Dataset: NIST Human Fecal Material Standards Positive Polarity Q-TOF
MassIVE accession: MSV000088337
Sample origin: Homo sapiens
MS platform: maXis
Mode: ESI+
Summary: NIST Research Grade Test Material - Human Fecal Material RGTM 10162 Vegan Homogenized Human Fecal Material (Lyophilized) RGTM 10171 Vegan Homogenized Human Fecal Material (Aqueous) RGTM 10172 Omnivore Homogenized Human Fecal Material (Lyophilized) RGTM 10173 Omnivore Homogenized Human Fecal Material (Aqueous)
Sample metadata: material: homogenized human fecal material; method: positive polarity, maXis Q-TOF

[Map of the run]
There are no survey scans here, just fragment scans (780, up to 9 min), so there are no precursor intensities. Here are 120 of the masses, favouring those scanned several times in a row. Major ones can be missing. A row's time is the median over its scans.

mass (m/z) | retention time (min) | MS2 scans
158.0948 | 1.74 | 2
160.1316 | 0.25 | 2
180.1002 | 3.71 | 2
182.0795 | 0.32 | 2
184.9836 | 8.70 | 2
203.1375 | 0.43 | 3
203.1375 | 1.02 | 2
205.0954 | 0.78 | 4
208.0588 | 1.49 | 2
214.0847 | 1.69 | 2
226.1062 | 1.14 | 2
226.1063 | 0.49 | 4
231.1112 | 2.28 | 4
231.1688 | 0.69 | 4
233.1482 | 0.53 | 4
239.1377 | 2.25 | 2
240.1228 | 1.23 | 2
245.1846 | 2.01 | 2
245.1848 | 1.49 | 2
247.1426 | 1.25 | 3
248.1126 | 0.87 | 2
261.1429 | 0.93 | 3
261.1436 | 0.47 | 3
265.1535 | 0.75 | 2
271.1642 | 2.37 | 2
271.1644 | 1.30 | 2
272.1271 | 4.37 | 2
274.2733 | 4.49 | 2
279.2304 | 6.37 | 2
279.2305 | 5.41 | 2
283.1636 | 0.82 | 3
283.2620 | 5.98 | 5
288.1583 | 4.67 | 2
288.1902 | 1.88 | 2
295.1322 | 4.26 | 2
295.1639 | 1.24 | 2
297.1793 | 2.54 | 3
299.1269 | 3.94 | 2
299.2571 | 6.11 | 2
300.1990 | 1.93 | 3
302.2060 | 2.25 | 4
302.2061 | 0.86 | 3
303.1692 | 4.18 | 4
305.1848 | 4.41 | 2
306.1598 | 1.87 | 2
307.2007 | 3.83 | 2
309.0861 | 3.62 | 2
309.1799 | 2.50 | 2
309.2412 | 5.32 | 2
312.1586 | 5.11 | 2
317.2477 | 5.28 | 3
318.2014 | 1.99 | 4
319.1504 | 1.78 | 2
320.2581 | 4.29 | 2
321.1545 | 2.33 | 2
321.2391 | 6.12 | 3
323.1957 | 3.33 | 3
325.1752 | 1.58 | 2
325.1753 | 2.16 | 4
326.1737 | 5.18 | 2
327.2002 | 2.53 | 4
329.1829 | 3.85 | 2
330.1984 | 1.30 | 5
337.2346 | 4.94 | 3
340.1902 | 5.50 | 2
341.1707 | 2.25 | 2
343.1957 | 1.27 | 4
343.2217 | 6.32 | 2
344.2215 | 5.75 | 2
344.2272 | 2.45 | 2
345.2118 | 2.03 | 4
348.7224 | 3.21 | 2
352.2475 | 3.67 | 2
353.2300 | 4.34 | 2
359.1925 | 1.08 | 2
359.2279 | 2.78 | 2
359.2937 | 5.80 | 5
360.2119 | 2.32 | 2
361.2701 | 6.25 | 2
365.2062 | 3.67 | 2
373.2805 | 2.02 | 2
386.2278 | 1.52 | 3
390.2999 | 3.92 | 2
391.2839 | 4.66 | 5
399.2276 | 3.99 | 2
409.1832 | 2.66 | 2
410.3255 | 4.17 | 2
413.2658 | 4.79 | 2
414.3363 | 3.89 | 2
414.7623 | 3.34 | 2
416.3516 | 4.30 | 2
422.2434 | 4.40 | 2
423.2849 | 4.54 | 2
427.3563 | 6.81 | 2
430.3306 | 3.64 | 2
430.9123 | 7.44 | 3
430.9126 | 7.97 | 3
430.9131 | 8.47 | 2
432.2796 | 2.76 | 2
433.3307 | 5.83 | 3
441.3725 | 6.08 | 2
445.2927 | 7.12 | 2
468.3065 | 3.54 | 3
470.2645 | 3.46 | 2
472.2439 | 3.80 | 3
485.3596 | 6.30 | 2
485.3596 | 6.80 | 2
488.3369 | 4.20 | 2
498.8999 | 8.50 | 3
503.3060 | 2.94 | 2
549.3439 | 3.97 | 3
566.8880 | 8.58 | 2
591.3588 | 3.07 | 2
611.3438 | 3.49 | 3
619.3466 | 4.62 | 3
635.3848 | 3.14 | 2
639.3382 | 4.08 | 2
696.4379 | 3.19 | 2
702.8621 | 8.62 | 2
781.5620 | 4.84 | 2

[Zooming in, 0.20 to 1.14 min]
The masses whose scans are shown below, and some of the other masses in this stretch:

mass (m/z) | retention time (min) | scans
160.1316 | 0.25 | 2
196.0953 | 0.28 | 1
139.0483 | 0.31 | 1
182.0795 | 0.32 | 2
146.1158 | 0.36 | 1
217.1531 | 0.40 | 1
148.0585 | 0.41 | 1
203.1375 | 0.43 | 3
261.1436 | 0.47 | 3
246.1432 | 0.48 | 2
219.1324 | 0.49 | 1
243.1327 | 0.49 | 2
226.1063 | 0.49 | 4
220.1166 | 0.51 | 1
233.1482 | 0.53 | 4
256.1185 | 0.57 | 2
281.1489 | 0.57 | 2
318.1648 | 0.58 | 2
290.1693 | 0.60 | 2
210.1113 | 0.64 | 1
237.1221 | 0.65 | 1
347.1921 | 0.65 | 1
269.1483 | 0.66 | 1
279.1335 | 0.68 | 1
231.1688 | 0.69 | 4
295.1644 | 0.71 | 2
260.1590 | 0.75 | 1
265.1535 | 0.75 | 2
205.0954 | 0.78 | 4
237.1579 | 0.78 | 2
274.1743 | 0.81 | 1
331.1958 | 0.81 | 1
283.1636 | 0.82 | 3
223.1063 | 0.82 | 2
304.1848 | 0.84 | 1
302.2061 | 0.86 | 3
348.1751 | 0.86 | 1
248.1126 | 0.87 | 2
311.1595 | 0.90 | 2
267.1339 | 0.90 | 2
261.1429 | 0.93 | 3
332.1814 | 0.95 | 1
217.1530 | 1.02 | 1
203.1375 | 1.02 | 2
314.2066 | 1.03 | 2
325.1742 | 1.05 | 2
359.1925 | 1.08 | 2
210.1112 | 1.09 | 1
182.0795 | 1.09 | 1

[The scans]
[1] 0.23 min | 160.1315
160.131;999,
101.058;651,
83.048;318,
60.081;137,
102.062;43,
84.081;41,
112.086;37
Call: Ion formula C8H18NO2+; adduct and structure open.
Peaks: m/z 60.081 C3H10N+; m/z 83.048 C5H7O+; m/z 84.081 C5H10N+ loss of C3H8O2; m/z 101.058 C5H9O2+ loss of C3H9N; m/z 160.131 C8H18NO2+ (precursor)

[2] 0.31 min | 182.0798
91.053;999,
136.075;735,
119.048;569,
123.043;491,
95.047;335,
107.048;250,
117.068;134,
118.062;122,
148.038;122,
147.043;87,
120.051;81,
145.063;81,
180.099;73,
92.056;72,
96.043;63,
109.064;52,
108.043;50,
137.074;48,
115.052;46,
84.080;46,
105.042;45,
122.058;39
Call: Formula C9H11NO3, ion [M+H]+. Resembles Tyrosine (NC(Cc1ccc(O)cc1)C(=O)O) but not peak for peak; possibly an isomer. The spectrum does not separate it from 3-Hydroxyphenylalanine (NC(Cc1cccc(O)c1)C(=O)O). Class: Organic acids and derivatives > Carboxylic acids and derivatives.
Peaks: m/z 91.053 C7H7+ loss of C2H5NO3; m/z 95.047 C6H7O+ loss of C3H5NO2; m/z 107.048 C7H7O+ loss of C2H5NO2; m/z 109.064 C7H9O+ loss of C2H3NO2; m/z 119.048 C8H7O+ loss of CH5NO2; m/z 123.043 C7H7O2+ loss of C2H5NO; m/z 136.075 C8H10NO+ loss of CH2O2; m/z 147.043 C9H7O2+ loss of H2O + NH3

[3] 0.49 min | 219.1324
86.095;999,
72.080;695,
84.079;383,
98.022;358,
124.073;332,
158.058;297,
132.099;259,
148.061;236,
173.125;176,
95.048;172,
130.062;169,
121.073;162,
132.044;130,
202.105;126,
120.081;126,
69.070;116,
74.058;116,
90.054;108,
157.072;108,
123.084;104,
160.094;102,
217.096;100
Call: Ion C9H19N2O4+, likely [M+H]+ of C9H18N2O4; structure open. Class: Carboxylic acids and derivatives.
Peaks: m/z 69.070 C5H9+; m/z 72.080 C4H10N+; m/z 74.058 C3H8NO+; m/z 84.079 C5H10N+; m/z 86.095 C5H12N+; m/z 90.054 C3H8NO2+; m/z 95.048 C6H7O+; m/z 98.022 C4H4NO2+; m/z 132.099 C6H14NO2+ loss of C3H5NO2; m/z 160.094 C7H14NO3+ loss of C2H5NO; m/z 173.125 C8H17N2O2+ loss of CH2O2; m/z 202.105 C9H16NO4+ loss of NH3

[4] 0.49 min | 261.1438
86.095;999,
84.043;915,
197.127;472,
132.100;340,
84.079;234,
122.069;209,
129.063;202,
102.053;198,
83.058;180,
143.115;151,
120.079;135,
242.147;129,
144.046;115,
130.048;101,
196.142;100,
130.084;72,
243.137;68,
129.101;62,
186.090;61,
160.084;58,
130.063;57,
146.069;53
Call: Ion C11H21N2O5+, likely [M+H]+ of C11H20N2O5; structure open. Class: Carboxylic acids and derivatives.
Peaks: m/z 83.058 C4H7N2+; m/z 84.043 C4H6NO+; m/z 84.079 C5H10N+; m/z 86.095 C5H12N+; m/z 102.053 C4H8NO2+; m/z 120.079 C8H10N+; m/z 129.063 C5H9N2O2+; m/z 129.101 C6H13N2O+; m/z 130.048 C5H8NO3+; m/z 130.063 C9H8N+; m/z 130.084 C6H12NO2+; m/z 132.100 C6H14NO2+; m/z 143.115 C7H15N2O+; m/z 197.127 C10H17N2O2+ loss of CH2O2 + H2O
Possible structures for C11H20N2O5 [M+H]+ (probability): Glu-Leu, CC(C)CC(NC(=O)C(N)CCC(=O)O)C(=O)O: 0.50; glutamylisoleucine, CCC(C)C(NC(=O)C(N)CCC(=O)O)C(=O)O: 0.04; none of these: 0.46

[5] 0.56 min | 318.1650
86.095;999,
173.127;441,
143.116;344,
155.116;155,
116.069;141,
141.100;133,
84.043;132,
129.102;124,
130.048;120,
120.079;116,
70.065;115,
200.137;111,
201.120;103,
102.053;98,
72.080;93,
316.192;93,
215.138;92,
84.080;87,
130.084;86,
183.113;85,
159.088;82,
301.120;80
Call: Ion C13H24N3O6+, likely [M+H]+ of C13H23N3O6; structure open.
Peaks: m/z 70.065 C4H8N+; m/z 72.080 C4H10N+; m/z 84.043 C4H6NO+; m/z 84.080 C5H10N+; m/z 86.095 C5H12N+; m/z 102.053 C4H8NO2+; m/z 116.069 C5H10NO2+; m/z 120.079 C8H10N+; m/z 130.048 C5H8NO3+; m/z 130.084 C6H12NO2+; m/z 141.100 C7H13N2O+; m/z 143.116 C7H15N2O+; m/z 155.116 C8H15N2O+; m/z 173.127 C8H17N2O2+; m/z 200.137 C9H18N3O2+; m/z 201.120 C9H17N2O3+; m/z 215.138 C10H19N2O3+

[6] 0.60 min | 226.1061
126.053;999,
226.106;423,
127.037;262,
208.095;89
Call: Ion C11H16NO4+, likely [M+H]+ of C11H15NO4; structure open.
Peaks: m/z 126.053 C6H8NO2+; m/z 127.037 C6H7O3+ loss of C5H9NO; m/z 208.095 C11H14NO3+ loss of H2O; m/z 226.106 C11H16NO4+ (precursor)
Possible structures for C11H15NO4 [M+H]+ (probability): 5-(3-hydroxy-2-methyl-4-oxo-1-pyridinyl)pentanoic acid, Cc1c(O)c(=O)ccn1CCCCC(=O)O: 0.22; none of these: 0.78

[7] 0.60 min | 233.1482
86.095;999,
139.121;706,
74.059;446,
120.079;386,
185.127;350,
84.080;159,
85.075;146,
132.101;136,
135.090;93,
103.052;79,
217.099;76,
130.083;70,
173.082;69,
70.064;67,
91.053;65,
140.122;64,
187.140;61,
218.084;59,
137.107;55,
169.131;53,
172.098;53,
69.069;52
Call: Ion C10H21N2O4+, likely [M+H]+ of C10H20N2O4; structure open. Class: Carboxylic acids and derivatives.
Peaks: m/z 69.069 C5H9+; m/z 70.064 C4H8N+; m/z 74.059 C3H8NO+; m/z 84.080 C5H10N+; m/z 85.075 C4H9N2+; m/z 86.095 C5H12N+; m/z 91.053 C7H7+; m/z 103.052 C8H7+; m/z 120.079 C8H10N+; m/z 132.101 C6H14NO2+; m/z 135.090 C8H11N2+; m/z 137.107 C8H13N2+; m/z 139.121 C8H15N2+ loss of C2H6O4; m/z 169.131 C9H17N2O+ loss of CH2O2 + H2O; m/z 185.127 C9H17N2O2+ loss of CH4O2

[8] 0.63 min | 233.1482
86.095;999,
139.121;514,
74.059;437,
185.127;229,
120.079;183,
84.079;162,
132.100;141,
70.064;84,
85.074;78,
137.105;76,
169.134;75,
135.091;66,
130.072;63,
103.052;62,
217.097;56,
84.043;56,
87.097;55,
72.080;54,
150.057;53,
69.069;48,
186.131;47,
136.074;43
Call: Ion C10H21N2O4+, likely [M+H]+ of C10H20N2O4; structure open. Class: Carboxylic acids and derivatives.
Peaks: m/z 69.069 C5H9+; m/z 70.064 C4H8N+; m/z 72.080 C4H10N+; m/z 74.059 C3H8NO+; m/z 84.043 C4H6NO+; m/z 84.079 C5H10N+; m/z 85.074 C4H9N2+; m/z 86.095 C5H12N+; m/z 103.052 C8H7+; m/z 120.079 C8H10N+; m/z 132.100 C6H14NO2+; m/z 135.091 C8H11N2+; m/z 136.074 C8H10NO+; m/z 137.105 C8H13N2+; m/z 139.121 C8H15N2+ loss of C2H6O4; m/z 185.127 C9H17N2O2+ loss of CH4O2

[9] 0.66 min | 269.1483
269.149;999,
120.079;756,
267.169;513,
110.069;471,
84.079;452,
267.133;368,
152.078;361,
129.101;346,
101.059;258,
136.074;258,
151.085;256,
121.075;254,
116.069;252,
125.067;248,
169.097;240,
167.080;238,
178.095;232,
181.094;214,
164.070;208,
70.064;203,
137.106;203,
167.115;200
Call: Precursor loses C5H8O4 to 137.106. Fragments with one fitting formula: 137.106 C8H13N2+, 116.069 C5H10NO2+, 84.079 C5H10N+, 70.064 C4H8N+. No formula scored well. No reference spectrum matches.

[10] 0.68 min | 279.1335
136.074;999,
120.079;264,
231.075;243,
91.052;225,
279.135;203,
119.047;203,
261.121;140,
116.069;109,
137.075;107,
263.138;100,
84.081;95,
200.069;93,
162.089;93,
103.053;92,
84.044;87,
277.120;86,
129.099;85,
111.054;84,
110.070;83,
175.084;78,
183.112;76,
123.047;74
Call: Ion formula probably C14H19N2O4+. Class: Carboxylic acids and derivatives.
Peaks: m/z 84.044 C4H6NO+; m/z 84.081 C5H10N+; m/z 91.052 C7H7+; m/z 103.053 C8H7+; m/z 111.054 C5H7N2O+; m/z 116.069 C5H10NO2+; m/z 119.047 C8H7O+; m/z 120.079 C8H10N+; m/z 136.074 C8H10NO+; m/z 162.089 C10H12NO+; m/z 175.084 C10H11N2O+; m/z 183.112 C9H15N2O2+ loss of C5H4O2; m/z 200.069 C12H10NO2+; m/z 231.075 C12H11N2O3+; m/z 261.121 C14H17N2O3+ loss of H2O

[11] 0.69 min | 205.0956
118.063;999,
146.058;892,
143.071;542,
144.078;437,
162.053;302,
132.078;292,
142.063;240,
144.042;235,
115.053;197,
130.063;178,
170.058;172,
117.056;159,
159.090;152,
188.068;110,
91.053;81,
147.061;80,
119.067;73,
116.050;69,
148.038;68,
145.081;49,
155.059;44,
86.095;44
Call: Tryptophan, C11H12N2O2, [M+H]+, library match (level 2). SMILES NC(Cc1c[nH]c2ccccc12)C(=O)O. Class: Organoheterocyclic compounds > Indoles and derivatives.
Peaks: m/z 91.053 C7H7+; m/z 115.053 C9H7+ loss of C2H6N2O2; m/z 118.063 C8H8N+ from *c1c[nH]c2ccccc12; m/z 130.063 C9H8N+ indolylmethyl (quinolinium); m/z 132.078 C9H10N+ from *Cc1c[nH]c2ccccc12; m/z 142.063 C10H8N+ loss of CH5NO2; m/z 144.078 C10H10N+ loss of CH3NO2; m/z 146.058 C9H8NO+ loss of C2H5NO; m/z 159.090 C10H11N2+ tryptophan immonium; m/z 170.058 C11H8NO+ loss of H2O + NH3; m/z 188.068 C11H10NO2+ loss of NH3

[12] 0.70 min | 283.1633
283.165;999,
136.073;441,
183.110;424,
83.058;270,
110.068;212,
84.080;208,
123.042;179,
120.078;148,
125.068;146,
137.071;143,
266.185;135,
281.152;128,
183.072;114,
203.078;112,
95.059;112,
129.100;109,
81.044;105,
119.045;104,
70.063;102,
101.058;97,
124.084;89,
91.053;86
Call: Ion formula probably C14H23N2O4+. This spectrum alone may not be enough to confirm it.
Peaks: m/z 70.063 C4H8N+; m/z 81.044 C4H5N2+; m/z 84.080 C5H10N+; m/z 91.053 C7H7+; m/z 95.059 C5H7N2+; m/z 101.058 C5H9O2+; m/z 123.042 C7H7O2+; m/z 125.068 C6H9N2O+; m/z 129.100 C6H13N2O+; m/z 137.071 C7H9N2O+; m/z 183.110 C9H15N2O2+; m/z 203.078 C11H11N2O2+; m/z 283.165 C14H23N2O4+ (precursor)

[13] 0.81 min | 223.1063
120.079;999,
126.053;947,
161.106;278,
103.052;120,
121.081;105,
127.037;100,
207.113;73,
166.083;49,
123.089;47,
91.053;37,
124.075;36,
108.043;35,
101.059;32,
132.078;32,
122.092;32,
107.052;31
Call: Ion C11H15N2O3+, likely [M+H]+ of C11H14N2O3; structure open. Class: Carboxylic acids and derivatives.
Peaks: m/z 103.052 C8H7+; m/z 120.079 C8H10N+; m/z 126.053 C6H8NO2+ loss of C5H7NO; m/z 127.037 C6H7O3+ loss of C5H8N2; m/z 161.106 C10H13N2+ loss of CH2O3; m/z 166.083 C9H12NO2+ loss of C2H3NO
Possible structures for C11H14N2O3 [M+H]+ (probability): Glycyl-phenylalanine, NCC(=O)NC(Cc1ccccc1)C(=O)O: 0.43; none of these: 0.57

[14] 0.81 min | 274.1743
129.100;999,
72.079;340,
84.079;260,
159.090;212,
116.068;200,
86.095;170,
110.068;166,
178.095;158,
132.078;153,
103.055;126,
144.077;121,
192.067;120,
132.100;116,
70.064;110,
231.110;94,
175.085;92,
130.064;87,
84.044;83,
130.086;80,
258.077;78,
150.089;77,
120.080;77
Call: Ion formula probably C12H24N3O4+. This scan alone may not settle the call.
Peaks: m/z 70.064 C4H8N+; m/z 72.079 C4H10N+; m/z 84.044 C4H6NO+; m/z 84.079 C5H10N+; m/z 86.095 C5H12N+; m/z 116.068 C5H10NO2+; m/z 120.080 C8H10N+; m/z 129.100 C6H13N2O+; m/z 130.064 C9H8N+; m/z 130.086 C6H12NO2+; m/z 132.078 C9H10N+; m/z 132.100 C6H14NO2+; m/z 150.089 C9H12NO+; m/z 159.090 C10H11N2+; m/z 175.085 C10H11N2O+; m/z 178.095 C9H12N3O+

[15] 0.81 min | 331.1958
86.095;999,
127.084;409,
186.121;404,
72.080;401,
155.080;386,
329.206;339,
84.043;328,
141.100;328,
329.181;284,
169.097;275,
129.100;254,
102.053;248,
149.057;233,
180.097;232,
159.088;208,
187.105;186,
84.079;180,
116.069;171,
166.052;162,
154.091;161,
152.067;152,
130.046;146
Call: Ion C14H27N4O5+, likely [M+H]+ of C14H26N4O5; structure open.
Peaks: m/z 72.080 C4H10N+; m/z 84.043 C4H6NO+; m/z 84.079 C5H10N+; m/z 86.095 C5H12N+; m/z 116.069 C5H10NO2+; m/z 127.084 C6H11N2O+; m/z 129.100 C6H13N2O+; m/z 141.100 C7H13N2O+; m/z 149.057 C9H9O2+; m/z 155.080 C7H11N2O2+; m/z 186.121 C8H16N3O2+; m/z 187.105 C8H15N2O3+

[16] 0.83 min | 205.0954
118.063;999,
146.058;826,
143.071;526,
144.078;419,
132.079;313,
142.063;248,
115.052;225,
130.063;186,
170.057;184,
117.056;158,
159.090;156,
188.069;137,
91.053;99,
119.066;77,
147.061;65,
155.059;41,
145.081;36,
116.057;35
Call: C11H12N2O2, seen as [M+H]+. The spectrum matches Tryptophan, NC(Cc1c[nH]c2ccccc12)C(=O)O (MSI level 2). Belongs to Organoheterocyclic compounds / Indoles and derivatives.
Peaks: m/z 91.053 C7H7+; m/z 115.052 C9H7+ loss of C2H6N2O2; m/z 118.063 C8H8N+ from *c1c[nH]c2ccccc12; m/z 130.063 C9H8N+ indolylmethyl (quinolinium); m/z 132.079 C9H10N+ from *Cc1c[nH]c2ccccc12; m/z 142.063 C10H8N+ loss of CH5NO2; m/z 144.078 C10H10N+ loss of CH3NO2; m/z 146.058 C9H8NO+ loss of C2H5NO; m/z 159.090 C10H11N2+ tryptophan immonium; m/z 170.057 C11H8NO+ loss of H2O + NH3; m/z 188.069 C11H10NO2+ loss of NH3

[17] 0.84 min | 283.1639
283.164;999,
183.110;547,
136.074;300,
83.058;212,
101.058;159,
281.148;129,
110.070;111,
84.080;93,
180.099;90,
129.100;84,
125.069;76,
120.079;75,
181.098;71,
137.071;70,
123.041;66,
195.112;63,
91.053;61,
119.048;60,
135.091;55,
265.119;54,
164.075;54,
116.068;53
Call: Ion formula probably C14H23N2O4+.
Peaks: m/z 83.058 C4H7N2+; m/z 84.080 C5H10N+; m/z 91.053 C7H7+; m/z 101.058 C5H9O2+; m/z 116.068 C5H10NO2+; m/z 119.048 C8H7O+; m/z 120.079 C8H10N+; m/z 125.069 C6H9N2O+; m/z 129.100 C6H13N2O+; m/z 135.091 C8H11N2+; m/z 136.074 C8H10NO+; m/z 180.099 C10H14NO2+; m/z 183.110 C9H15N2O2+; m/z 195.112 C10H15N2O2+ loss of C4H8O2; m/z 283.164 C14H23N2O4+ (precursor)

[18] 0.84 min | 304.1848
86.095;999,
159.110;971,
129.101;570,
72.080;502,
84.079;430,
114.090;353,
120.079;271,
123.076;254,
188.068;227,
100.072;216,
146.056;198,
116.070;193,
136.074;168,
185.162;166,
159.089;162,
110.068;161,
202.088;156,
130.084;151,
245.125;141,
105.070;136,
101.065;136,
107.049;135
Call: Ion C13H26N3O5+, likely [M+H]+ of C13H25N3O5; structure open.
Peaks: m/z 72.080 C4H10N+; m/z 84.079 C5H10N+; m/z 86.095 C5H12N+; m/z 105.070 C8H9+; m/z 107.049 C7H7O+; m/z 114.090 C6H12NO+; m/z 116.070 C5H10NO2+; m/z 120.079 C8H10N+; m/z 123.076 C3H11N2O3+; m/z 129.101 C6H13N2O+; m/z 130.084 C6H12NO2+; m/z 136.074 C8H10NO+; m/z 159.089 C10H11N2+; m/z 159.110 C7H15N2O2+; m/z 185.162 C10H21N2O+

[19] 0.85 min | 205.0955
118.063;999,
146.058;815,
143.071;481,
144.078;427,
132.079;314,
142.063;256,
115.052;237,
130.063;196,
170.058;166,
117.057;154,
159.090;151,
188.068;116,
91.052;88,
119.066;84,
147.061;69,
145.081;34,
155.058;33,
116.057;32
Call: Putatively Tryptophan (C11H12N2O2, [M+H]+): NC(Cc1c[nH]c2ccccc12)C(=O)O. (Organoheterocyclic compounds / Indoles and derivatives).
Peaks: m/z 91.052 C7H7+; m/z 115.052 C9H7+ loss of C2H6N2O2; m/z 118.063 C8H8N+ from *c1c[nH]c2ccccc12; m/z 130.063 C9H8N+ indolylmethyl (quinolinium); m/z 132.079 C9H10N+ from *Cc1c[nH]c2ccccc12; m/z 142.063 C10H8N+ loss of CH5NO2; m/z 144.078 C10H10N+ loss of CH3NO2; m/z 146.058 C9H8NO+ loss of C2H5NO; m/z 159.090 C10H11N2+ tryptophan immonium; m/z 170.058 C11H8NO+ loss of H2O + NH3; m/z 188.068 C11H10NO2+ loss of NH3

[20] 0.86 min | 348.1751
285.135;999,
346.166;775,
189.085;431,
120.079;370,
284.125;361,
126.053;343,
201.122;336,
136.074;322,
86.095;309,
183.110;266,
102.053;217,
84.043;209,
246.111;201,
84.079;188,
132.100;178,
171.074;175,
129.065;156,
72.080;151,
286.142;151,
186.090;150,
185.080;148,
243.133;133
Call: Ion C14H26N3O7+, likely [M+H]+ of C14H25N3O7; structure open.
Peaks: m/z 72.080 C4H10N+; m/z 84.043 C4H6NO+; m/z 84.079 C5H10N+; m/z 86.095 C5H12N+; m/z 102.053 C4H8NO2+; m/z 120.079 C8H10N+; m/z 126.053 C6H8NO2+; m/z 129.065 C5H9N2O2+; m/z 132.100 C6H14NO2+; m/z 136.074 C8H10NO+; m/z 171.074 C7H11N2O3+; m/z 183.110 C9H15N2O2+; m/z 185.080 C9H13O4+; m/z 186.090 C12H12NO+; m/z 189.085 C7H13N2O4+; m/z 201.122 C9H17N2O3+; m/z 243.133 C11H19N2O4+
Possible structures for C14H25N3O7 [M+H]+ (probability): Ser-Glu-Ile, CCC(C)C(NC(=O)C(CCC(=O)O)NC(=O)C(N)CO)C(=O)O: 0.08; Ser-Glu-Leu, CC(C)CC(NC(=O)C(CCC(=O)O)NC(=O)C(N)CO)C(=O)O: 0.03; none of these: 0.89

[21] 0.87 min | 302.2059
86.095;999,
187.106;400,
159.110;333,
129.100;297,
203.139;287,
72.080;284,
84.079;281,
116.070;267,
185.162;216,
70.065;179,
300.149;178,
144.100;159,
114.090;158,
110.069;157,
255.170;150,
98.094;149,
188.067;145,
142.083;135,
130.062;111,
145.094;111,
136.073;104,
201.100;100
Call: Ion C14H28N3O4+, likely [M+H]+ of C14H27N3O4; structure open. This scan alone may not settle the call.
Peaks: m/z 70.065 C4H8N+; m/z 72.080 C4H10N+; m/z 84.079 C5H10N+; m/z 86.095 C5H12N+; m/z 110.069 C5H8N3+; m/z 114.090 C6H12NO+; m/z 116.070 C5H10NO2+; m/z 129.100 C6H13N2O+; m/z 130.062 C9H8N+; m/z 136.073 C8H10NO+; m/z 144.100 C7H14NO2+; m/z 145.094 C6H13N2O2+; m/z 159.110 C7H15N2O2+; m/z 185.162 C10H21N2O+; m/z 187.106 C8H15N2O3+
Possible structures for C14H27N3O4 [M+H]+ (probability): Val-Ile-Ala, CCC(C)C(NC(=O)C(N)C(C)C)C(=O)NC(C)C(=O)O: 0.06; Leu-Val-Ala, CC(C)CC(N)C(=O)NC(C(=O)NC(C)C(=O)O)C(C)C: 0.05; Ile-Val-Ala, CCC(C)C(N)C(=O)NC(C(=O)NC(C)C(=O)O)C(C)C: 0.05; Leu-Ala-Val, CC(C)CC(N)C(=O)NC(C)C(=O)NC(C(=O)O)C(C)C: 0.04; none of these: 0.80

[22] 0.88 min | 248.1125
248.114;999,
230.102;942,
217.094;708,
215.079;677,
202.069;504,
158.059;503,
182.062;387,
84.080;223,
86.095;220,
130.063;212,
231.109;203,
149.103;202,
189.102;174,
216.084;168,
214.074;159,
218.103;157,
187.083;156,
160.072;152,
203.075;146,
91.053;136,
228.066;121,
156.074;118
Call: Ion formula probably C11H14N5O2+.
Peaks: m/z 84.080 C5H10N+; m/z 91.053 C7H7+; m/z 130.063 C9H8N+; m/z 156.074 C6H10N3O2+ loss of C5H4N2; m/z 202.069 C9H8N5O+ loss of C2H6O; m/z 230.102 C11H12N5O+ loss of H2O; m/z 248.114 C11H14N5O2+ (precursor)
Possible structures for C11H13N5O2 [M+H]+ (probability): CC(CO)c1cn2c3nc[nH]c3c(=O)n(C)c2n1 (in silico): 0.13; none of these: 0.87

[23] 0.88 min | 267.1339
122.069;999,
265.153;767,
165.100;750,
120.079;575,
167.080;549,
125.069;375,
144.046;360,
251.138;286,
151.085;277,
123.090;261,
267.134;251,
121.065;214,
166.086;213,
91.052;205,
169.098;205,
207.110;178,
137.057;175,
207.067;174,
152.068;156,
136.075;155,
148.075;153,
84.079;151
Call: Ion formula probably C13H19N2O4+.
Peaks: m/z 84.079 C5H10N+; m/z 91.052 C7H7+; m/z 120.079 C8H10N+; m/z 123.090 C7H11N2+; m/z 125.069 C6H9N2O+; m/z 136.075 C8H10NO+; m/z 137.057 C8H9O2+; m/z 148.075 C9H10NO+; m/z 151.085 C8H11N2O+; m/z 152.068 C8H10NO2+; m/z 165.100 C9H13N2O+; m/z 167.080 C8H11N2O2+; m/z 207.110 C11H15N2O2+ loss of C2H4O2; m/z 267.134 C13H19N2O4+ (precursor)
Possible structures for C13H18N2O4 [M+H]+ (probability): H-Thr-Phe-OH, CC(O)C(N)C(=O)NC(Cc1ccccc1)C(=O)O: 0.18; none of these: 0.82

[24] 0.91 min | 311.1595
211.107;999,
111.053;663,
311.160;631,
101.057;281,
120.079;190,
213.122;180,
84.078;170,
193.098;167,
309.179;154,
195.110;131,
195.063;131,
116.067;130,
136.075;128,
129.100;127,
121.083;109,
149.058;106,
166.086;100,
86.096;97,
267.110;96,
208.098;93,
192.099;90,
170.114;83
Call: Fragments with one fitting formula: 86.096 C5H12N+. No formula scored well. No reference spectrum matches.

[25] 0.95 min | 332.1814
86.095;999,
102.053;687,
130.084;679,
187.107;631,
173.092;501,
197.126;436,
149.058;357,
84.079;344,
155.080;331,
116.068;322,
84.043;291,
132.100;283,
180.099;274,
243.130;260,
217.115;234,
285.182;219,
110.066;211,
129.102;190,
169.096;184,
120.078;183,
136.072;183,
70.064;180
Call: Ion C14H26N3O6+, likely [M+H]+ of C14H25N3O6; structure open.
Peaks: m/z 70.064 C4H8N+; m/z 84.043 C4H6NO+; m/z 84.079 C5H10N+; m/z 86.095 C5H12N+; m/z 102.053 C4H8NO2+; m/z 116.068 C5H10NO2+; m/z 120.078 C8H10N+; m/z 129.102 C6H13N2O+; m/z 130.084 C6H12NO2+; m/z 132.100 C6H14NO2+; m/z 149.058 C9H9O2+; m/z 155.080 C7H11N2O2+; m/z 169.096 C8H13N2O2+; m/z 173.092 C7H13N2O3+; m/z 180.099 C10H14NO2+; m/z 187.107 C8H15N2O3+; m/z 197.126 C10H17N2O2+; m/z 217.115 C9H17N2O4+; m/z 243.130 C11H19N2O4+ loss of C3H7NO2
Possible structures for C14H25N3O6 [M+H]+ (probability): Glu-Ala-Ile, CCC(C)C(NC(=O)C(C)NC(=O)C(N)CCC(=O)O)C(=O)O: 0.08; Glu-Ala-Leu, CC(C)CC(NC(=O)C(C)NC(=O)C(N)CCC(=O)O)C(=O)O: 0.03; none of these: 0.89

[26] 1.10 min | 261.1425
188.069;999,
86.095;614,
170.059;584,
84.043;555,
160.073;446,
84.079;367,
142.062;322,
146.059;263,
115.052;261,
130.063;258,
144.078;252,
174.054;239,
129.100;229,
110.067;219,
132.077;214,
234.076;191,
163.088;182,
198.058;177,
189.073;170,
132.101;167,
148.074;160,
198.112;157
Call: Ion formula probably C11H21N2O5+. Class: Carboxylic acids and derivatives. This scan alone may not settle the call.
Peaks: m/z 84.043 C4H6NO+; m/z 84.079 C5H10N+; m/z 86.095 C5H12N+; m/z 115.052 C9H7+; m/z 129.100 C6H13N2O+; m/z 130.063 C9H8N+; m/z 132.101 C6H14NO2+; m/z 142.062 C10H8N+; m/z 144.078 C10H10N+; m/z 146.059 C9H8NO+; m/z 148.074 C9H10NO+; m/z 160.073 C10H10NO+; m/z 198.112 C10H16NO3+ loss of CH5NO2

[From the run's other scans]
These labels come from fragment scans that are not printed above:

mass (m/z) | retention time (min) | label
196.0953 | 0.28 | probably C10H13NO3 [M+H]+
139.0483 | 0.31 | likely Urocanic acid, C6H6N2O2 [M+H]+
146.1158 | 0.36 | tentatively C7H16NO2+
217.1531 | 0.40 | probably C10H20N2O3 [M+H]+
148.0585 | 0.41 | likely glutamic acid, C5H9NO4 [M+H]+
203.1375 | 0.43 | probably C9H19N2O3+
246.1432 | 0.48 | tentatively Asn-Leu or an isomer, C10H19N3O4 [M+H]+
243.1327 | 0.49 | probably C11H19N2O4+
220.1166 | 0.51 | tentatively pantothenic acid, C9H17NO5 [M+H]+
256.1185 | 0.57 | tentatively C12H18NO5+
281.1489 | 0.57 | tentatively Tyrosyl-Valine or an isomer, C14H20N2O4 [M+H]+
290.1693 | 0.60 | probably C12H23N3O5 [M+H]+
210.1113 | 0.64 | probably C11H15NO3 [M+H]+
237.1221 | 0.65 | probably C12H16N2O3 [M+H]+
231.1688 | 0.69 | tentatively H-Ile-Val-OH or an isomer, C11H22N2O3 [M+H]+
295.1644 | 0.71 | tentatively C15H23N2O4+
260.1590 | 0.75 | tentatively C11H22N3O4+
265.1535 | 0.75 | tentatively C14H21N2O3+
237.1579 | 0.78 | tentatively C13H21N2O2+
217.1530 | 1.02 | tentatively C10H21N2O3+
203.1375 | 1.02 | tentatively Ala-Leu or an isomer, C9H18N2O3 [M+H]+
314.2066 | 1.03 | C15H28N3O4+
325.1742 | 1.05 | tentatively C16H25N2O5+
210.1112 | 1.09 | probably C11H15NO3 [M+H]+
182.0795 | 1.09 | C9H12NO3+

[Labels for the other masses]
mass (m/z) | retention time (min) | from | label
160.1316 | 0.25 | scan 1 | C8H18NO2+
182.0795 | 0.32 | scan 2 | tentatively Tyrosine or an isomer, C9H11NO3 [M+H]+
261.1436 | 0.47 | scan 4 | probably C11H20N2O5 [M+H]+
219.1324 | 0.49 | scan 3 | probably C9H18N2O4 [M+H]+
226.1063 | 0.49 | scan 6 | probably C11H15NO4 [M+H]+
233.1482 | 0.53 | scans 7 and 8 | probably C10H20N2O4 [M+H]+
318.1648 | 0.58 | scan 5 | probably C13H23N3O6 [M+H]+
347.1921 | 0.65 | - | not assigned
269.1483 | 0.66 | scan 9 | not assigned
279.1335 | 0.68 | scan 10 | tentatively C14H19N2O4+
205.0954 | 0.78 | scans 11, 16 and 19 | putatively Tryptophan, C11H12N2O2 [M+H]+
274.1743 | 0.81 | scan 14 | tentatively C12H24N3O4+
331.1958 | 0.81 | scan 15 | probably C14H26N4O5 [M+H]+
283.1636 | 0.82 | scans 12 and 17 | tentatively C14H23N2O4+
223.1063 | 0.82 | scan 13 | probably C11H14N2O3 [M+H]+
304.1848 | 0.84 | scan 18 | probably C13H25N3O5 [M+H]+
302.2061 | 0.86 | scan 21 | probably C14H27N3O4 [M+H]+
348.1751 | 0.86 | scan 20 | probably C14H25N3O7 [M+H]+
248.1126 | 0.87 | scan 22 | tentatively C11H14N5O2+
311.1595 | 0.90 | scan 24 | not assigned
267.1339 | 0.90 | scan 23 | tentatively C13H19N2O4+
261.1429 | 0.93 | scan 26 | tentatively C11H21N2O5+
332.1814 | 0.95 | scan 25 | probably C14H25N3O6 [M+H]+
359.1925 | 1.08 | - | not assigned